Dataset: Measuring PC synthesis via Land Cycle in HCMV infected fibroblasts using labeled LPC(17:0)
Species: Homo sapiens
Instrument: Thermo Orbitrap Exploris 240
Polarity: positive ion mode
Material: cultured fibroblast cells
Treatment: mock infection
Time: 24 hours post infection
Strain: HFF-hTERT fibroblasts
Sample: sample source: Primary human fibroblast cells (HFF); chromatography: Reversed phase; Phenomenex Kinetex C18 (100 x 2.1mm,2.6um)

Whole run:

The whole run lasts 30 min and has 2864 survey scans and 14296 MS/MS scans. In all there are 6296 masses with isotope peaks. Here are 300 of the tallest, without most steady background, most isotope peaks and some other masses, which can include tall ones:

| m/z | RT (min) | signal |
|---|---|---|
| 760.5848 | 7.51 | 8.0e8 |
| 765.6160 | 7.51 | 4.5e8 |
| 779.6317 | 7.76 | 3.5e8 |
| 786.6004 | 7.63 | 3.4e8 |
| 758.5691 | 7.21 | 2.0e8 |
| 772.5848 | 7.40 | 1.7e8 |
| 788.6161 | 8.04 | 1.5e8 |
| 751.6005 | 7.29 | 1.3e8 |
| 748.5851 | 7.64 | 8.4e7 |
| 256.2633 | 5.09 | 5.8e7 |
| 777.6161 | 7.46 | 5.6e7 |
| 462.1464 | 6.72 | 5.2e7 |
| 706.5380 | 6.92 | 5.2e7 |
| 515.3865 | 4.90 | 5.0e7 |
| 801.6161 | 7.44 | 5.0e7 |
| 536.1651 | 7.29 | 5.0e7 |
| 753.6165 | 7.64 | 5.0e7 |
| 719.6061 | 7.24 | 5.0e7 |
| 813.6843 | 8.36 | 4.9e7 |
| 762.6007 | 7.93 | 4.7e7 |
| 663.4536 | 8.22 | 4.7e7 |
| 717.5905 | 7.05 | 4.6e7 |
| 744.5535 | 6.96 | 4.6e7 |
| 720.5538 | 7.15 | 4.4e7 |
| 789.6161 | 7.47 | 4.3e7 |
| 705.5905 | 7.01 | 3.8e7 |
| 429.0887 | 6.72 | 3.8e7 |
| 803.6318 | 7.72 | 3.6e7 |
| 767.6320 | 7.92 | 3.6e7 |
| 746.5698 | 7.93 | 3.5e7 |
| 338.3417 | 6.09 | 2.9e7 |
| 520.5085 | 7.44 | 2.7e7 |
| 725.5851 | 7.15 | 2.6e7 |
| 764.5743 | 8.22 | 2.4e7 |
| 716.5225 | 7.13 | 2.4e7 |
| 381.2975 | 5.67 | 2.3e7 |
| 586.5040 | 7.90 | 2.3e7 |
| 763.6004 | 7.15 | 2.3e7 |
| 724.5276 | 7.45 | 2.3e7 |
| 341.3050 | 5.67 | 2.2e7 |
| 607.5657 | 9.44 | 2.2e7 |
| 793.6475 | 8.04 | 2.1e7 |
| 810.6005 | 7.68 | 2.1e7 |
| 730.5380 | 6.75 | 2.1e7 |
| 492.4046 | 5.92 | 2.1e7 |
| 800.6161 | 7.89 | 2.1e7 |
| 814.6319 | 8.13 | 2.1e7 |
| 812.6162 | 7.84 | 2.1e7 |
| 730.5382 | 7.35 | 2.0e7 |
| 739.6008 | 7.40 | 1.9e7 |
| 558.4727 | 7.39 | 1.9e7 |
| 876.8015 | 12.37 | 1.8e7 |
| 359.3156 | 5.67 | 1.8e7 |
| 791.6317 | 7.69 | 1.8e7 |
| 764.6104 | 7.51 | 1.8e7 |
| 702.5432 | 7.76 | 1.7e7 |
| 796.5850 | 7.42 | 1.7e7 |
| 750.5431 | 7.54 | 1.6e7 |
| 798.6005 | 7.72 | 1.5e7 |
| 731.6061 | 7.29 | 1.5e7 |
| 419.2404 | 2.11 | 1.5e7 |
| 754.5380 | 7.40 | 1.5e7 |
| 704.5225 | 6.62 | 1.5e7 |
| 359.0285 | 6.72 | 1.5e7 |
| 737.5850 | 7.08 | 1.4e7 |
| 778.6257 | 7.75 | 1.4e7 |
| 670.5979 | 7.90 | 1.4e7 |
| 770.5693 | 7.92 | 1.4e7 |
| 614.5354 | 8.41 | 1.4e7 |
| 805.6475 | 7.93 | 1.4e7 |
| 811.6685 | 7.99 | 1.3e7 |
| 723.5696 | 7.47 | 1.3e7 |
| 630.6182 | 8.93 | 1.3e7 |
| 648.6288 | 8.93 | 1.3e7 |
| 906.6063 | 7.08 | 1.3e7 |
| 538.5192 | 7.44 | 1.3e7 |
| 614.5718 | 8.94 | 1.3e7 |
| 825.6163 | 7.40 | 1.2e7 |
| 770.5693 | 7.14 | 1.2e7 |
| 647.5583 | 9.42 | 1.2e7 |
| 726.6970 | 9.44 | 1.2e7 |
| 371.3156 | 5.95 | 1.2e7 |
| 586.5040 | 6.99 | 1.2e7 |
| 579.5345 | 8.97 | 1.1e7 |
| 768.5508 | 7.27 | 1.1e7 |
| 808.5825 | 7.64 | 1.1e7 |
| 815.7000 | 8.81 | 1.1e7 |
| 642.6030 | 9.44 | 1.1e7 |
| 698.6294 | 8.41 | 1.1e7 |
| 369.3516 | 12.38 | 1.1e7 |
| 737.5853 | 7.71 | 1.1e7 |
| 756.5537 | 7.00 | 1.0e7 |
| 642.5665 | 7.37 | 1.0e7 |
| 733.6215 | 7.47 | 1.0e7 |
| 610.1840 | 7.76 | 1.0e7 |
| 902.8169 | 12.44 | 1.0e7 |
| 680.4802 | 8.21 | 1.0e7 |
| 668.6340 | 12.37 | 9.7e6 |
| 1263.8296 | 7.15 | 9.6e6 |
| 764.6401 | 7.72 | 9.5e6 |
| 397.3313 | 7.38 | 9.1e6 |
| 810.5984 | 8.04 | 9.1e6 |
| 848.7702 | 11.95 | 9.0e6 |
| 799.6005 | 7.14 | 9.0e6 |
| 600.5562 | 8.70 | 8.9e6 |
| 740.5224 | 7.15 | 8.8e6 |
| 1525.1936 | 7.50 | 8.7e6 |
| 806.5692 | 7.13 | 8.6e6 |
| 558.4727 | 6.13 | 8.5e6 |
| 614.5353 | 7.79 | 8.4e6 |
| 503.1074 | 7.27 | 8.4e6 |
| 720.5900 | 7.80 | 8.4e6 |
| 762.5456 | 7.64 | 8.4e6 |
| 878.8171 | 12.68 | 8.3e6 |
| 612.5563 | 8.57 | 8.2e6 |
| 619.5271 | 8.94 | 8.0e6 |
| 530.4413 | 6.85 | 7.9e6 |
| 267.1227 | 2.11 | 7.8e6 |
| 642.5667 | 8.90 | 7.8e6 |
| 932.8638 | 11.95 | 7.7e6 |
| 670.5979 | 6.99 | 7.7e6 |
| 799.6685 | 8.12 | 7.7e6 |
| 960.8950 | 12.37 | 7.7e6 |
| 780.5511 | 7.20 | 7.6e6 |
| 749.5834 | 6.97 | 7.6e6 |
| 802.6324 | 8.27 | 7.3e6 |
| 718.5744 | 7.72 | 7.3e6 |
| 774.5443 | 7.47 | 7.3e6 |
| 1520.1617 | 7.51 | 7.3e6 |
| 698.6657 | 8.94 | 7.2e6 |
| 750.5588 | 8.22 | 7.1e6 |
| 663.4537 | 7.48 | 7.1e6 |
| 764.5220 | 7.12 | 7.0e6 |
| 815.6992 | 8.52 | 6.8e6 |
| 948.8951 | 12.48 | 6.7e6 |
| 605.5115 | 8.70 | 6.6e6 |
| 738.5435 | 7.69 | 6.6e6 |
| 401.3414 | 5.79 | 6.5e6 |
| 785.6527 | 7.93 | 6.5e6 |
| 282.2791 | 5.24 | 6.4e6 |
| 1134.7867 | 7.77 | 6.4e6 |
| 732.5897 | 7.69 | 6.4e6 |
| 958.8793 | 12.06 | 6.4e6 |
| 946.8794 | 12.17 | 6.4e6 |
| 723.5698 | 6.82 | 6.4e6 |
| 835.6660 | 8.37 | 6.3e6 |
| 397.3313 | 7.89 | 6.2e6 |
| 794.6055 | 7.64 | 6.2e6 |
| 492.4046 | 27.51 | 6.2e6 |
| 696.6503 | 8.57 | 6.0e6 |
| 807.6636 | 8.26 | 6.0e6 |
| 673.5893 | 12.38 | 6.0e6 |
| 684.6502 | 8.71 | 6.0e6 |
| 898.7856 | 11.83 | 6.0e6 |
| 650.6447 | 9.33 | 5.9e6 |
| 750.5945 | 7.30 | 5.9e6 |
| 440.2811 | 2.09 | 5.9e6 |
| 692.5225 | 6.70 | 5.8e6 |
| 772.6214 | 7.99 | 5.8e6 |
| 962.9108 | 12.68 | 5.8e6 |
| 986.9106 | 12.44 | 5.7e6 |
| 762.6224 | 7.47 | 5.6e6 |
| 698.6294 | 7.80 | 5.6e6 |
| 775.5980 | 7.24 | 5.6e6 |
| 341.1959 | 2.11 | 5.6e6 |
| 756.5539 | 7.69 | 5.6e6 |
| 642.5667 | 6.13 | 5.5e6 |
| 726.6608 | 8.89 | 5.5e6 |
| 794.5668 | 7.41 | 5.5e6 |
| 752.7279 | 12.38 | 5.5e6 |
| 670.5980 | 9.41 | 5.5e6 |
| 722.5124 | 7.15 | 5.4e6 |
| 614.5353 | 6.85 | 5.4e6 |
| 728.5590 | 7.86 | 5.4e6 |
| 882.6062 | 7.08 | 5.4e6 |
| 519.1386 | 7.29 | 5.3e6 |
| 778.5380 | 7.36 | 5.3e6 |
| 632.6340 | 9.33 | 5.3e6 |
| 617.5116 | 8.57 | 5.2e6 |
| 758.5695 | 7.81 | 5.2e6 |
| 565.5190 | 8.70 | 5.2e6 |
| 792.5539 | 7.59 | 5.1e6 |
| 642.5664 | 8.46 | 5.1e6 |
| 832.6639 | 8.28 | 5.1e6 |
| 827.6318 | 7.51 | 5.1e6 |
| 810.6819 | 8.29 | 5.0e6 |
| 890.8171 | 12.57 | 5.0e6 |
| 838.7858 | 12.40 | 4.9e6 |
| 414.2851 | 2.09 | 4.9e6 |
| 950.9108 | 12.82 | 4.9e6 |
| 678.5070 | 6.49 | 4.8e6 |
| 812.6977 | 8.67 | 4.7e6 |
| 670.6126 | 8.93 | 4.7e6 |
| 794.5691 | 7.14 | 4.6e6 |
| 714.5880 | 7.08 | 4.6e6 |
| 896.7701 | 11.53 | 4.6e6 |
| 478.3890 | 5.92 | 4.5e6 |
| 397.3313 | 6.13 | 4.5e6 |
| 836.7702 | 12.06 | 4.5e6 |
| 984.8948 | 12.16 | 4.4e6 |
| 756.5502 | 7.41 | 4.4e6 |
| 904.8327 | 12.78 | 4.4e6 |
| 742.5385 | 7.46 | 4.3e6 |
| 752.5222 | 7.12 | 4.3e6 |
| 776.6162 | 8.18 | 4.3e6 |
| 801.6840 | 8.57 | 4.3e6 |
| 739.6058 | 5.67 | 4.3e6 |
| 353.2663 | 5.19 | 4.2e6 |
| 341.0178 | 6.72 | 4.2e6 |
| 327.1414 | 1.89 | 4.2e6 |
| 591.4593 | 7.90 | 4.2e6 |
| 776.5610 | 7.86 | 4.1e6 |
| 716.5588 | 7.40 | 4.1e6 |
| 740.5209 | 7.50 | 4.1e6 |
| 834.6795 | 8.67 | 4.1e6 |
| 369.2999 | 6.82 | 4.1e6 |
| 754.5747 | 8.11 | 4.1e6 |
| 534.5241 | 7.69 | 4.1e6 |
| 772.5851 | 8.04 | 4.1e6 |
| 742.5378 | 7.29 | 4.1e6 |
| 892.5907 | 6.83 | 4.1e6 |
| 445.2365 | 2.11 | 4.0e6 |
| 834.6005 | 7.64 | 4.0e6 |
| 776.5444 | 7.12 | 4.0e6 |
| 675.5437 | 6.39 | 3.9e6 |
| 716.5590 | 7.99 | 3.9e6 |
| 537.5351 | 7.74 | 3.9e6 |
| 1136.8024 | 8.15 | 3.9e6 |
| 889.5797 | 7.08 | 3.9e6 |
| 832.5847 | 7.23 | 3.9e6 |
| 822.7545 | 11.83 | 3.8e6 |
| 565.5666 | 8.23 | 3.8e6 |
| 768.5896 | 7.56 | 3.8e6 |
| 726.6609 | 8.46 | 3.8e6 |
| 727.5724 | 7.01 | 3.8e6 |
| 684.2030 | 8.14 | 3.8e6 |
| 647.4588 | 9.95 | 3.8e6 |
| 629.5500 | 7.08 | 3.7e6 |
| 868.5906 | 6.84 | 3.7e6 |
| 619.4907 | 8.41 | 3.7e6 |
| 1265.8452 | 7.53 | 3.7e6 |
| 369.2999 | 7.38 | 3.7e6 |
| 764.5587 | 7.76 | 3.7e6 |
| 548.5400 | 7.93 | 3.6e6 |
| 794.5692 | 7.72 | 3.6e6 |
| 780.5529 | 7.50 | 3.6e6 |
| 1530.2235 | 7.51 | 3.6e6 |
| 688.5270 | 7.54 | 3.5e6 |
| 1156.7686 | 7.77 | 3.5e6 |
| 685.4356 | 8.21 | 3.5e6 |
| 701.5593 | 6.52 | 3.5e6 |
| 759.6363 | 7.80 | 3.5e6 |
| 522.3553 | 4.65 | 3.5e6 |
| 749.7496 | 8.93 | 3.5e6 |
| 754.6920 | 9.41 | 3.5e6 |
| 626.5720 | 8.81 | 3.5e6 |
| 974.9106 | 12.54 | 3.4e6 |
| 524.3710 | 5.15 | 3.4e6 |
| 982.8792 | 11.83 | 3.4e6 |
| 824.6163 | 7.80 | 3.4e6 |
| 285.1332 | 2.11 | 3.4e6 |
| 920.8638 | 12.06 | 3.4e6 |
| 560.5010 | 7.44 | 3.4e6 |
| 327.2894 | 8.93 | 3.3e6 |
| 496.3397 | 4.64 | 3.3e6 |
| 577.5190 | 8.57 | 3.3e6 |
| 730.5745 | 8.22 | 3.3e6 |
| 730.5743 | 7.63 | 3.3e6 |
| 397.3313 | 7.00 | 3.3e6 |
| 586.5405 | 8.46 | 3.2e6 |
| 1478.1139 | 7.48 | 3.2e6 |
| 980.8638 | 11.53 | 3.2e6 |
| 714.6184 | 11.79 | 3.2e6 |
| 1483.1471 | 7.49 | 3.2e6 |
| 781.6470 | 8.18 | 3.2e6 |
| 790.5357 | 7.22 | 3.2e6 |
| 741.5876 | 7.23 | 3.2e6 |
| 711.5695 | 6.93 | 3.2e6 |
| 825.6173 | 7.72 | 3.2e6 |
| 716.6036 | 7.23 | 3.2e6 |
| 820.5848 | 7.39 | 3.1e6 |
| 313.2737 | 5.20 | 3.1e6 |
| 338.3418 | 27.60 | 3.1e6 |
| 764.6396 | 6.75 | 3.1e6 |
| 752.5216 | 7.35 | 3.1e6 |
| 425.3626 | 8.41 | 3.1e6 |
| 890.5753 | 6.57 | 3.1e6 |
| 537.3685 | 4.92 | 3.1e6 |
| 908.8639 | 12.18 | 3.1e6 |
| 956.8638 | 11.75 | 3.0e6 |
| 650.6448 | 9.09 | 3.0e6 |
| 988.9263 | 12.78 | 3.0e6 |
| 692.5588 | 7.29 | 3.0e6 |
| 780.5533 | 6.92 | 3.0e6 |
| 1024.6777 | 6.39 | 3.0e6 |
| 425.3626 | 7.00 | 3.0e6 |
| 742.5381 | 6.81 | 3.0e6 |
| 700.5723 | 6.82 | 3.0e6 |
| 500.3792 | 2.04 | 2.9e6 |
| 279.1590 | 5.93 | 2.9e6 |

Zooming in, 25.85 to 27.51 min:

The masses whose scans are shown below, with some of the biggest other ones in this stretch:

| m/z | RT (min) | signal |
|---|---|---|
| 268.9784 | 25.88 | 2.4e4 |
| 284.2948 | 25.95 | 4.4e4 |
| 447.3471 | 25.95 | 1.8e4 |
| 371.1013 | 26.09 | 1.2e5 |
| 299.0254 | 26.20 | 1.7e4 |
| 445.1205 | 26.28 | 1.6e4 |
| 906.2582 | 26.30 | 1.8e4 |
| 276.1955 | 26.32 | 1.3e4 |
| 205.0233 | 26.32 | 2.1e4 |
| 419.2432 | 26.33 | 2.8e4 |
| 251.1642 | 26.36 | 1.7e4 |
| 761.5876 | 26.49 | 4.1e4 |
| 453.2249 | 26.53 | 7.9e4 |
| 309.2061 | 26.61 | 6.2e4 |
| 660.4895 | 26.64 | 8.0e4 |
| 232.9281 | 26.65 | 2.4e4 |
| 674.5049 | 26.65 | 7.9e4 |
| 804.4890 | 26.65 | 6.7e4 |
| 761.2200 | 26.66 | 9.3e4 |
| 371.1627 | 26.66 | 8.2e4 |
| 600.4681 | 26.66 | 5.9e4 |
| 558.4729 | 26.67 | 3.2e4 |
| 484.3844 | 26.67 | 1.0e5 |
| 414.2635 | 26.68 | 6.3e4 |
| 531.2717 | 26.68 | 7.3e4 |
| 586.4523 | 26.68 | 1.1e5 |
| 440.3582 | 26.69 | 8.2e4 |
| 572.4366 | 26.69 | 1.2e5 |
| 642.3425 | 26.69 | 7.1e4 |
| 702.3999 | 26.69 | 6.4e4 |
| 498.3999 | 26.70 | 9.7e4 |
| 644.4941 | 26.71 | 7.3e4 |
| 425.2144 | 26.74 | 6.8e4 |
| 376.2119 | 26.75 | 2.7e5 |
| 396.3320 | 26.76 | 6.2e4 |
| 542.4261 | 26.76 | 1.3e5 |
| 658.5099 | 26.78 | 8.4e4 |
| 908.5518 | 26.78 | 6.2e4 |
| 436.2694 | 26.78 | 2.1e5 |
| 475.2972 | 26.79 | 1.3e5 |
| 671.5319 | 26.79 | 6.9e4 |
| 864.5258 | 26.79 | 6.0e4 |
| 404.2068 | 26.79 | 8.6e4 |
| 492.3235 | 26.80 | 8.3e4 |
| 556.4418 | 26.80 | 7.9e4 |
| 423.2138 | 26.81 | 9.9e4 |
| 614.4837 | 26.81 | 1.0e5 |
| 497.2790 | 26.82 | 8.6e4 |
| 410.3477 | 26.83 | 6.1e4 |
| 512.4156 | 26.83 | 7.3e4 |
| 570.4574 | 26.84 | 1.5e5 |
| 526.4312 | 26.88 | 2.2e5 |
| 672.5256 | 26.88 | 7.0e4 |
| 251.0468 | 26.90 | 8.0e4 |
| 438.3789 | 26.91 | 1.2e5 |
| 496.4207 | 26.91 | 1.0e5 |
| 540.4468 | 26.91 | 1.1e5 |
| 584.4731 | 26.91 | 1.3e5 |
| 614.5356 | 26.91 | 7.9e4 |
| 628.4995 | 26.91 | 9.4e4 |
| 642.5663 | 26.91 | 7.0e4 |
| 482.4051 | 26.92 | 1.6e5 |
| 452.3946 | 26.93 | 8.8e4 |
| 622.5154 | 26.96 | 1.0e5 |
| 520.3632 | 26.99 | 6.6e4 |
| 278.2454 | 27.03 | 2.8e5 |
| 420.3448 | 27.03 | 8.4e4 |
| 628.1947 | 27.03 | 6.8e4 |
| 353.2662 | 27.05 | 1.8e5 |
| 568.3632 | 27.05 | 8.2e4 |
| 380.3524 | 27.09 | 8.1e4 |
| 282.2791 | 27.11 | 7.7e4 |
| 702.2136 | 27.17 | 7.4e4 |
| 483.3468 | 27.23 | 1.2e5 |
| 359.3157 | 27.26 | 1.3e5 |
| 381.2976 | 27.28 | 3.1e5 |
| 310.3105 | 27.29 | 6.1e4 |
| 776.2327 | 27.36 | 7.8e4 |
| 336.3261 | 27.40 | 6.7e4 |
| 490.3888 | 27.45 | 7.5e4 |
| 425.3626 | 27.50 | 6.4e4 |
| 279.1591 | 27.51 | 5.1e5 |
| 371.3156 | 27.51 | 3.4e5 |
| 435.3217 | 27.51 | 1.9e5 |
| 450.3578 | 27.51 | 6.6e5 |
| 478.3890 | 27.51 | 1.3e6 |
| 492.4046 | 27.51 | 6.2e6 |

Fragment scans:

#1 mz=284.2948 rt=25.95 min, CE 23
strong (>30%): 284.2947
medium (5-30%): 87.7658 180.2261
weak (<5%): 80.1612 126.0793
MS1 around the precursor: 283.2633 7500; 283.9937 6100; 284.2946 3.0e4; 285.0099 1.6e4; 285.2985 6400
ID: Best ion formula, uncertain: C18H38NO+. This scan alone may not settle the call.

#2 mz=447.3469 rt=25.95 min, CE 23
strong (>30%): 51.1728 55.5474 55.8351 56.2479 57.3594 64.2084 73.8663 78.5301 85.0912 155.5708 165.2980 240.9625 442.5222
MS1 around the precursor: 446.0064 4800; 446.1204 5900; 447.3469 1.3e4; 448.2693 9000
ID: Best ion formula, uncertain: C28H47O4+. Much of the strong signal is not assigned to this ion.

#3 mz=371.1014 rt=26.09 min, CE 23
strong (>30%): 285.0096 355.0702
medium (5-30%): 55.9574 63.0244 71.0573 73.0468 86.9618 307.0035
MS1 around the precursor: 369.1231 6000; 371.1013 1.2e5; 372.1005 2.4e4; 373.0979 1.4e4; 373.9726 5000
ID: Likely siloxane background ion.

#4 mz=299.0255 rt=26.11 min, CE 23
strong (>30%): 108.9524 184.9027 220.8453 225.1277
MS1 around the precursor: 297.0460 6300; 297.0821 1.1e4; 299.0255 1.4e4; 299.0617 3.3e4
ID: Likely inorganic or metal-containing ion. The spectrum may be mixed.

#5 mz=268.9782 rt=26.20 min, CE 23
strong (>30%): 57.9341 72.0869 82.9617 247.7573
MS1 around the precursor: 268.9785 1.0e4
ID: Likely inorganic or metal-containing ion.

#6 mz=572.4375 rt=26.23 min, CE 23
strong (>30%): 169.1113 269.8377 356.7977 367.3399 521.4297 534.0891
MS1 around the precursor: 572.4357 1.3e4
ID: Best ion formula, uncertain: C28H62NO10+. This scan alone may not settle the call.

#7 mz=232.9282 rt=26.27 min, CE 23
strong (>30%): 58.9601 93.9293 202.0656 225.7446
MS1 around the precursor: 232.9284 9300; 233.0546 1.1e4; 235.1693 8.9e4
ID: Likely inorganic or metal-containing ion. The spectrum may be mixed.

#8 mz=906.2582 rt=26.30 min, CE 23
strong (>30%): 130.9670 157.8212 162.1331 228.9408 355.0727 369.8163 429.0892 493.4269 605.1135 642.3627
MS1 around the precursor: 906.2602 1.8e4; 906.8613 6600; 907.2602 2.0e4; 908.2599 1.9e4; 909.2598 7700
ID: Likely siloxane background ion. This scan alone may not settle the call.

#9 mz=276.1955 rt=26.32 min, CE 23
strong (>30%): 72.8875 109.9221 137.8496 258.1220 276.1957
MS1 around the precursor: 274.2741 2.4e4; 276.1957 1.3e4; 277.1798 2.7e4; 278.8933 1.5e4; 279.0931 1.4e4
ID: Best ion formula, uncertain: C17H26NO2+. This scan alone may not settle the call. Much of the strong signal is not assigned to this ion.

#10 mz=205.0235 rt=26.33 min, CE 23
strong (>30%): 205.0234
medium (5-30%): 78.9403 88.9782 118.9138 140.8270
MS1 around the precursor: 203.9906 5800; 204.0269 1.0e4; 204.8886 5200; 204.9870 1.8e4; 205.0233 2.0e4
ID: Likely inorganic or metal-containing ion. The spectrum may be mixed.

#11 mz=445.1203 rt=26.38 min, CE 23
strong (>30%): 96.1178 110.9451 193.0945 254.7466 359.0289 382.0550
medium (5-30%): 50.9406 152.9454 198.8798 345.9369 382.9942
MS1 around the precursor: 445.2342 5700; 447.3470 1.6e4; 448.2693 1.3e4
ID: Likely siloxane background ion. This scan alone may not settle the call.

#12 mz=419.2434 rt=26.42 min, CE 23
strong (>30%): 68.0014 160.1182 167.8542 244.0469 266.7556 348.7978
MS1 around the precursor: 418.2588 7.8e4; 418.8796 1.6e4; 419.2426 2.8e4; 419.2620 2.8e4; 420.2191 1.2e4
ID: Best ion formula, uncertain: C24H35O6+. Another ion of the same compound would help confirm this. Much of the strong signal is not assigned to this ion. The spectrum may be mixed.

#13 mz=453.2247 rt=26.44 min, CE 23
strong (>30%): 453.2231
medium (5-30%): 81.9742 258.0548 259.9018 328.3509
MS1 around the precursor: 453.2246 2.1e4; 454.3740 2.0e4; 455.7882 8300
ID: Best ion formula, uncertain: C25H34NaO6+.

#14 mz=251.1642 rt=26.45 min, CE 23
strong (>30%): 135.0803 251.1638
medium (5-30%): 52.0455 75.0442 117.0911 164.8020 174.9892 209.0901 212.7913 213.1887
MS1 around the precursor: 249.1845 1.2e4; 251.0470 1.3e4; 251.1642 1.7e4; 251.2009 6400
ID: Best ion formula, uncertain: C15H23O3+. The spectrum may be mixed.
Assigned peaks:
  251.1638 C15H23O3+ (precursor)
  135.0803 C9H11O+ loss of C6H12O2
  117.0911 C6H13O2+ loss of C9H10O
  75.0442 C3H7O2+ loss of C12H16O

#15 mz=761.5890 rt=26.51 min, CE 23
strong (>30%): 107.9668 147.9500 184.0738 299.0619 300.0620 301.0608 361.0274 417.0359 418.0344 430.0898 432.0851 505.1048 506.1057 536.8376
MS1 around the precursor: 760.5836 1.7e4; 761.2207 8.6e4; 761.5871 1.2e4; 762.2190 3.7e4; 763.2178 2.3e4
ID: Best ion formula, uncertain: C42H83NO8P+. What was isolated is the M+1 isotope of that ion. The spectrum may be mixed.

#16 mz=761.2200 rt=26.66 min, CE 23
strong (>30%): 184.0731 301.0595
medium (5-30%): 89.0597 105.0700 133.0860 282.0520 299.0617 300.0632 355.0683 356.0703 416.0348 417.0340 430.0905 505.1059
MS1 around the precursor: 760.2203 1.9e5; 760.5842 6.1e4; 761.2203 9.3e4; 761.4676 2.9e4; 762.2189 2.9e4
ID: No annotation. The spectrum may be mixed.

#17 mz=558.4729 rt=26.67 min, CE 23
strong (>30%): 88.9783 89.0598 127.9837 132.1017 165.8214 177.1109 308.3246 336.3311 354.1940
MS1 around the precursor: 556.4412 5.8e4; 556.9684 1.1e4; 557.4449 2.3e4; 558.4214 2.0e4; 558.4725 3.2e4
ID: Best ion formula, uncertain: C32H64NO6+. This scan alone may not settle the call. Much of the strong signal is not assigned to this ion.

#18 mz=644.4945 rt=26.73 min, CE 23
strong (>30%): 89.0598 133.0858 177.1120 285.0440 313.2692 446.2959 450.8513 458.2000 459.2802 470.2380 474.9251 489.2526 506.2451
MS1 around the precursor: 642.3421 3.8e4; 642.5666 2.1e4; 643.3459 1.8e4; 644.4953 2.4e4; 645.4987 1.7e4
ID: [M+NH4]+ of C32H66O11; a weak lead is CCCCCCCCCCCCOCCOCCOCCOCCOCCOCCOCCOCCOCCOCCO or something close to it.
Assigned peaks:
  459.2802 C20H43O11+ loss of C12H27N
  177.1120 C8H17O4+
  133.0858 C6H13O3+
  89.0598 C4H9O2+

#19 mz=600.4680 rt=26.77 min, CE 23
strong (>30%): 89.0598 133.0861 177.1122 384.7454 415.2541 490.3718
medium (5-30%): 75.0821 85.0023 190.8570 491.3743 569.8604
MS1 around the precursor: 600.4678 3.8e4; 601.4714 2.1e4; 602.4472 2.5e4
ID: [M+NH4]+ of C30H62O10; a weak lead is Polidocanol, CCCCCCCCCCCCOCCOCCOCCOCCOCCOCCOCCOCCOCCO or something close to it. Likely class: Organooxygen compounds.
Assigned peaks:
  415.2541 C18H39O10+ loss of C12H27N
  177.1122 C8H17O4+
  133.0861 C6H13O3+
  89.0598 C4H9O2+

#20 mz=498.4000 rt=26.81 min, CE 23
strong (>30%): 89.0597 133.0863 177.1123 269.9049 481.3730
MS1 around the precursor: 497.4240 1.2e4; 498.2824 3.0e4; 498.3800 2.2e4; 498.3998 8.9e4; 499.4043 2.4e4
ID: C25H56NO8+; most likely C25H52O8 as [M+NH4]+. No structure assigned.
Assigned peaks:
  481.3730 C25H53O8+ loss of NH3
  177.1123 C8H17O4+
  133.0863 C6H13O3+
  89.0597 C4H9O2+
Chance of each structure for C25H52O8 [M+NH4]+:
  CCCCCCCCCCCOCCOCCOCCOCCOCCOCCOCCO 0.49
  not listed 0.51

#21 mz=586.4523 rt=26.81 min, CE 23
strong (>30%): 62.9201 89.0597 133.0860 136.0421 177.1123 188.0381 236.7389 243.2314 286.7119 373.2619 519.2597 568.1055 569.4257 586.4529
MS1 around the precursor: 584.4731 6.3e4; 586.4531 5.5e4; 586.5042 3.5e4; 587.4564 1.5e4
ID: Best ion formula, uncertain: C29H64NO10+.

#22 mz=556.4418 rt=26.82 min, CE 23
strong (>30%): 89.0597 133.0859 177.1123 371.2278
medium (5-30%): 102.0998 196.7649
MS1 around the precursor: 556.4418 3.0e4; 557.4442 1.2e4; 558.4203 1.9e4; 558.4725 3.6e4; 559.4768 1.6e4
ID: [M+NH4]+ of C28H58O9; a weak lead is Octaethylene glycol monododecyl ether, CCCCCCCCCCCCOCCOCCOCCOCCOCCOCCOCCOCCO or something close to it. Likely class: Organooxygen compounds.
Assigned peaks:
  371.2278 C16H35O9+ loss of C12H27N
  177.1123 C8H17O4+
  133.0859 C6H13O3+
  89.0597 C4H9O2+

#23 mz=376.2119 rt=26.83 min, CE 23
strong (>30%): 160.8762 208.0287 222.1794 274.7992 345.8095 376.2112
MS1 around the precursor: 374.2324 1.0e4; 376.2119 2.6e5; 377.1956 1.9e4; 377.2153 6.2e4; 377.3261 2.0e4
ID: Best ion formula, uncertain: C21H30NO5+. Another ion of the same compound would help confirm this. Much of the strong signal is not assigned to this ion.

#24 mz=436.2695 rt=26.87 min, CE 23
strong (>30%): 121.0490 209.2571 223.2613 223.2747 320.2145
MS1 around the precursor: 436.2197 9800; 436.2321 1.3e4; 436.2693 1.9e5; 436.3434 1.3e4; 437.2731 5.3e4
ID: Best ion formula, uncertain: C24H38NO6+. Much of the strong signal is not assigned to this ion.

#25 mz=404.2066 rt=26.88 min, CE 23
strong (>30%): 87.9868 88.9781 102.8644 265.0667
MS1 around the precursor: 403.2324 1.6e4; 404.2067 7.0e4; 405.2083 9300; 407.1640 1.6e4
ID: Best ion formula, uncertain: C22H30NO6+. This scan alone may not settle the call. Much of the strong signal is not assigned to this ion.

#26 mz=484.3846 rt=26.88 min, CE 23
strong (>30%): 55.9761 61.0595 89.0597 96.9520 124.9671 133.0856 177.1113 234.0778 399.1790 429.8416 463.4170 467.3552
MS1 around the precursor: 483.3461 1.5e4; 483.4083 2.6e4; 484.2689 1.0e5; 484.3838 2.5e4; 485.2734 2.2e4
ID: Best ion formula, uncertain: C24H54NO8+. This scan alone may not settle the call. The spectrum may be mixed.

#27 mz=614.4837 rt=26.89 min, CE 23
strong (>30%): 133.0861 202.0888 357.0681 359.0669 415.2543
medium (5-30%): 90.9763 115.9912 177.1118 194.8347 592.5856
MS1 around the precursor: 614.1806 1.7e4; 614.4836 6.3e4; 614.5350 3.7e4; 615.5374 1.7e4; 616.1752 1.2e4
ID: [M+NH4]+ of C31H64O10; a weak lead is CCCCCCCCCCCCCOCCOCCOCCOCCOCCOCCOCCOCCOCCO or something close to it. Much of the strong signal is not assigned to this ion.

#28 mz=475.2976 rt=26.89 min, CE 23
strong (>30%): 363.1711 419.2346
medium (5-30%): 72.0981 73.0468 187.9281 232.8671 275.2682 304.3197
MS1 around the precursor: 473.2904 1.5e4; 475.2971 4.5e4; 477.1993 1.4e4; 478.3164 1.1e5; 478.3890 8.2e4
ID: Best ion formula, uncertain: C28H44O4P+. This scan alone may not settle the call.
Assigned peaks:
  419.2346 C24H36O4P+ loss of C4H8
  363.1711 C20H28O4P+ loss of C8H16

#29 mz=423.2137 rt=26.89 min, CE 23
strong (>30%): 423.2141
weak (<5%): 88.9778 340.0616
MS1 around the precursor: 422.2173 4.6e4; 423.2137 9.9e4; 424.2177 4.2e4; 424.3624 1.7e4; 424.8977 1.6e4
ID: Best ion formula, uncertain: C24H32NaO5+. Another ion of the same compound would help confirm this.

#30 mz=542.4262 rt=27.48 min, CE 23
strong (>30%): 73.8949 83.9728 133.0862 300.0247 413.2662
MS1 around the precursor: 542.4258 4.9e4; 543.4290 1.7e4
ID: The ion is C27H60NO9+. This scan alone may not settle the call. Much of the strong signal is not assigned to this ion.

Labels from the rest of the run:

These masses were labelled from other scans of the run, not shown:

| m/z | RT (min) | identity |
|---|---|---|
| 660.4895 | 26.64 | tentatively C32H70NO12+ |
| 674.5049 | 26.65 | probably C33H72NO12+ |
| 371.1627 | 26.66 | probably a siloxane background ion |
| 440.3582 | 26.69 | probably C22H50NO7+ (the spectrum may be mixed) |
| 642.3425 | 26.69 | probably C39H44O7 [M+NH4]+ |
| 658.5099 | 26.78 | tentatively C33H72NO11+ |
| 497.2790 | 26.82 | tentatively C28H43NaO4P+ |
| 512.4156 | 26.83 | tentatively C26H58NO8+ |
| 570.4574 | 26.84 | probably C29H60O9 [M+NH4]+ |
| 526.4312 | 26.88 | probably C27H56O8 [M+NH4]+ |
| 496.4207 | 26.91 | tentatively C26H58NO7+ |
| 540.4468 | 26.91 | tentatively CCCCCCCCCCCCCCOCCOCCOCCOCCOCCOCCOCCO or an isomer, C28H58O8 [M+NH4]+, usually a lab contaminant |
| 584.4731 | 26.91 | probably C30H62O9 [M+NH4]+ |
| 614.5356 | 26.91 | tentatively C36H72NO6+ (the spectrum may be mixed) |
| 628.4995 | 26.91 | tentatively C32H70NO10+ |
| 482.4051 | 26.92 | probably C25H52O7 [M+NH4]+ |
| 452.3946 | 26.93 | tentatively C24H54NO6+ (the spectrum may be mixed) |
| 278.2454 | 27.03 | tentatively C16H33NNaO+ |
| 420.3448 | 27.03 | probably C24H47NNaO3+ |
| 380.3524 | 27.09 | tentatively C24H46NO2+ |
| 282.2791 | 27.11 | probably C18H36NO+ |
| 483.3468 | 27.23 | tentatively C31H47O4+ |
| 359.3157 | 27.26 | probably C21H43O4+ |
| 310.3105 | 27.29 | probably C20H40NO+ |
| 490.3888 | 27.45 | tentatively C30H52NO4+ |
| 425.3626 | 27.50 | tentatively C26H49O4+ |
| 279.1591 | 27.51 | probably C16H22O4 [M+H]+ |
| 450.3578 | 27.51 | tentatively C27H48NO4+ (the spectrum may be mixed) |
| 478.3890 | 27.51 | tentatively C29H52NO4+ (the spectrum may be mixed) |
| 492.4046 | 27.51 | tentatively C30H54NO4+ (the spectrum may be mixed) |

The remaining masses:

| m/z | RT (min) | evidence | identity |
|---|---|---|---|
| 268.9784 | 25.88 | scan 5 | probably an inorganic or metal-containing ion |
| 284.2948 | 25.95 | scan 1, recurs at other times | tentatively C18H38NO+ (perhaps background, or a peak's tail) |
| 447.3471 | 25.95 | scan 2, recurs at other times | tentatively C28H47O4+ (the spectrum may be mixed) (perhaps background, or a peak's tail) |
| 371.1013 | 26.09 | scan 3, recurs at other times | probably a siloxane background ion (perhaps background, or a peak's tail) |
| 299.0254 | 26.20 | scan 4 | probably an inorganic or metal-containing ion |
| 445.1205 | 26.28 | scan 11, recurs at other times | probably a siloxane background ion (perhaps background, or a peak's tail) |
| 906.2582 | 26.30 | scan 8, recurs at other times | probably a siloxane background ion (perhaps background, or a peak's tail) |
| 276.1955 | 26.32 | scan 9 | tentatively C17H26NO2+ (the spectrum may be mixed) |
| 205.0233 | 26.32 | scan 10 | probably an inorganic or metal-containing ion |
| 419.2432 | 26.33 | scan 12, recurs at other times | tentatively C24H35O6+ (the spectrum may be mixed) (perhaps background, or a peak's tail) |
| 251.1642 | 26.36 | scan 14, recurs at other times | tentatively C15H23O3+ (the spectrum may be mixed) (perhaps background, or a peak's tail) |
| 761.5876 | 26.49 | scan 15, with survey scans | probably an isotope peak of 760.5850 |
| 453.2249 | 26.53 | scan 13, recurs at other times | tentatively C25H34NaO6+ (perhaps background, or a peak's tail) |
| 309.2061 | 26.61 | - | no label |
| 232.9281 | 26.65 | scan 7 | probably an inorganic or metal-containing ion |
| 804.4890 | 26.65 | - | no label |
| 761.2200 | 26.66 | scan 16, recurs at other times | no label (perhaps background, or a peak's tail) |
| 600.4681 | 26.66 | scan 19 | tentatively Polidocanol or an isomer, C30H62O10 [M+NH4]+, usually a lab contaminant |
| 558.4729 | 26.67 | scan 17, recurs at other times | tentatively C32H64NO6+ (the spectrum may be mixed) (perhaps background, or a peak's tail) |
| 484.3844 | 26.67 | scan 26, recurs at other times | tentatively C24H54NO8+ (the spectrum may be mixed) (perhaps background, or a peak's tail) |
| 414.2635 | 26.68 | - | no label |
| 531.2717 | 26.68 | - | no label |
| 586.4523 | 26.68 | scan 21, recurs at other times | tentatively C29H64NO10+ (perhaps background, or a peak's tail) |
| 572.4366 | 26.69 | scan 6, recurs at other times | tentatively C28H62NO10+ (perhaps background, or a peak's tail) |
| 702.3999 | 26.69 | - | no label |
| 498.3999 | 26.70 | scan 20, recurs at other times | probably C25H52O8 [M+NH4]+ (perhaps background, or a peak's tail) |
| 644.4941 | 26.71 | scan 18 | tentatively CCCCCCCCCCCCOCCOCCOCCOCCOCCOCCOCCOCCOCCOCCO or an isomer, C32H66O11 [M+NH4]+, usually a lab contaminant |
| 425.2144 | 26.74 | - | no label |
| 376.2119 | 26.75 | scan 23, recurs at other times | tentatively C21H30NO5+ (the spectrum may be mixed) (perhaps background, or a peak's tail) |
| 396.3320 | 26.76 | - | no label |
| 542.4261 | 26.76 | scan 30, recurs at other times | probably C27H60NO9+ (the spectrum may be mixed) (perhaps background, or a peak's tail) |
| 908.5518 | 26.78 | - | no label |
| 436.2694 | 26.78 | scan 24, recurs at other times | tentatively C24H38NO6+ (the spectrum may be mixed) (perhaps background, or a peak's tail) |
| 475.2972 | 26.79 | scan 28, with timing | probably [M+H]+ of the molecule that gives 497.2790 (tentatively C28H43O4P) |
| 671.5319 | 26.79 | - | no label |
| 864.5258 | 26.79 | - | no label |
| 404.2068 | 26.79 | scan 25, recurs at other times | tentatively C22H30NO6+ (the spectrum may be mixed) (perhaps background, or a peak's tail) |
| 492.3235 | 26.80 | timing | probably [M+NH4]+ of the molecule that gives 497.2790 (tentatively C28H43O4P) |
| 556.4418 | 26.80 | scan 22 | tentatively Octaethylene glycol monododecyl ether or an isomer, C28H58O9 [M+NH4]+, usually a lab contaminant |
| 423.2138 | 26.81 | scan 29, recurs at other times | tentatively C24H32NaO5+ (perhaps background, or a peak's tail) |
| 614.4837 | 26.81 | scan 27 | tentatively CCCCCCCCCCCCCOCCOCCOCCOCCOCCOCCOCCOCCOCCO or an isomer, C31H64O10 [M+NH4]+ (the spectrum may be mixed), usually a lab contaminant |
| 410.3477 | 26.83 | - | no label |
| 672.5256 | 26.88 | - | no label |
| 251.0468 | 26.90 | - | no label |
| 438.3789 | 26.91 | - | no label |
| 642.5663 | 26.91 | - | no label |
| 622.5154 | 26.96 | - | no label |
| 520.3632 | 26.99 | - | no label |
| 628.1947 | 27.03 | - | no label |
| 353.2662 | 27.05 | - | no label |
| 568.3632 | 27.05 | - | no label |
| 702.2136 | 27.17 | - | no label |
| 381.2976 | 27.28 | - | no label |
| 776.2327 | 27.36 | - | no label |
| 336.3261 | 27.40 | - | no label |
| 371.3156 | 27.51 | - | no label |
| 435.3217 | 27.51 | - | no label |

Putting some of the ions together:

- At 26.82 min, 3 masses probably come from one molecule, C28H43O4P: 497.2790 [M+Na]+, 475.2972 [M+H]+ and 492.3235 [M+NH4]+.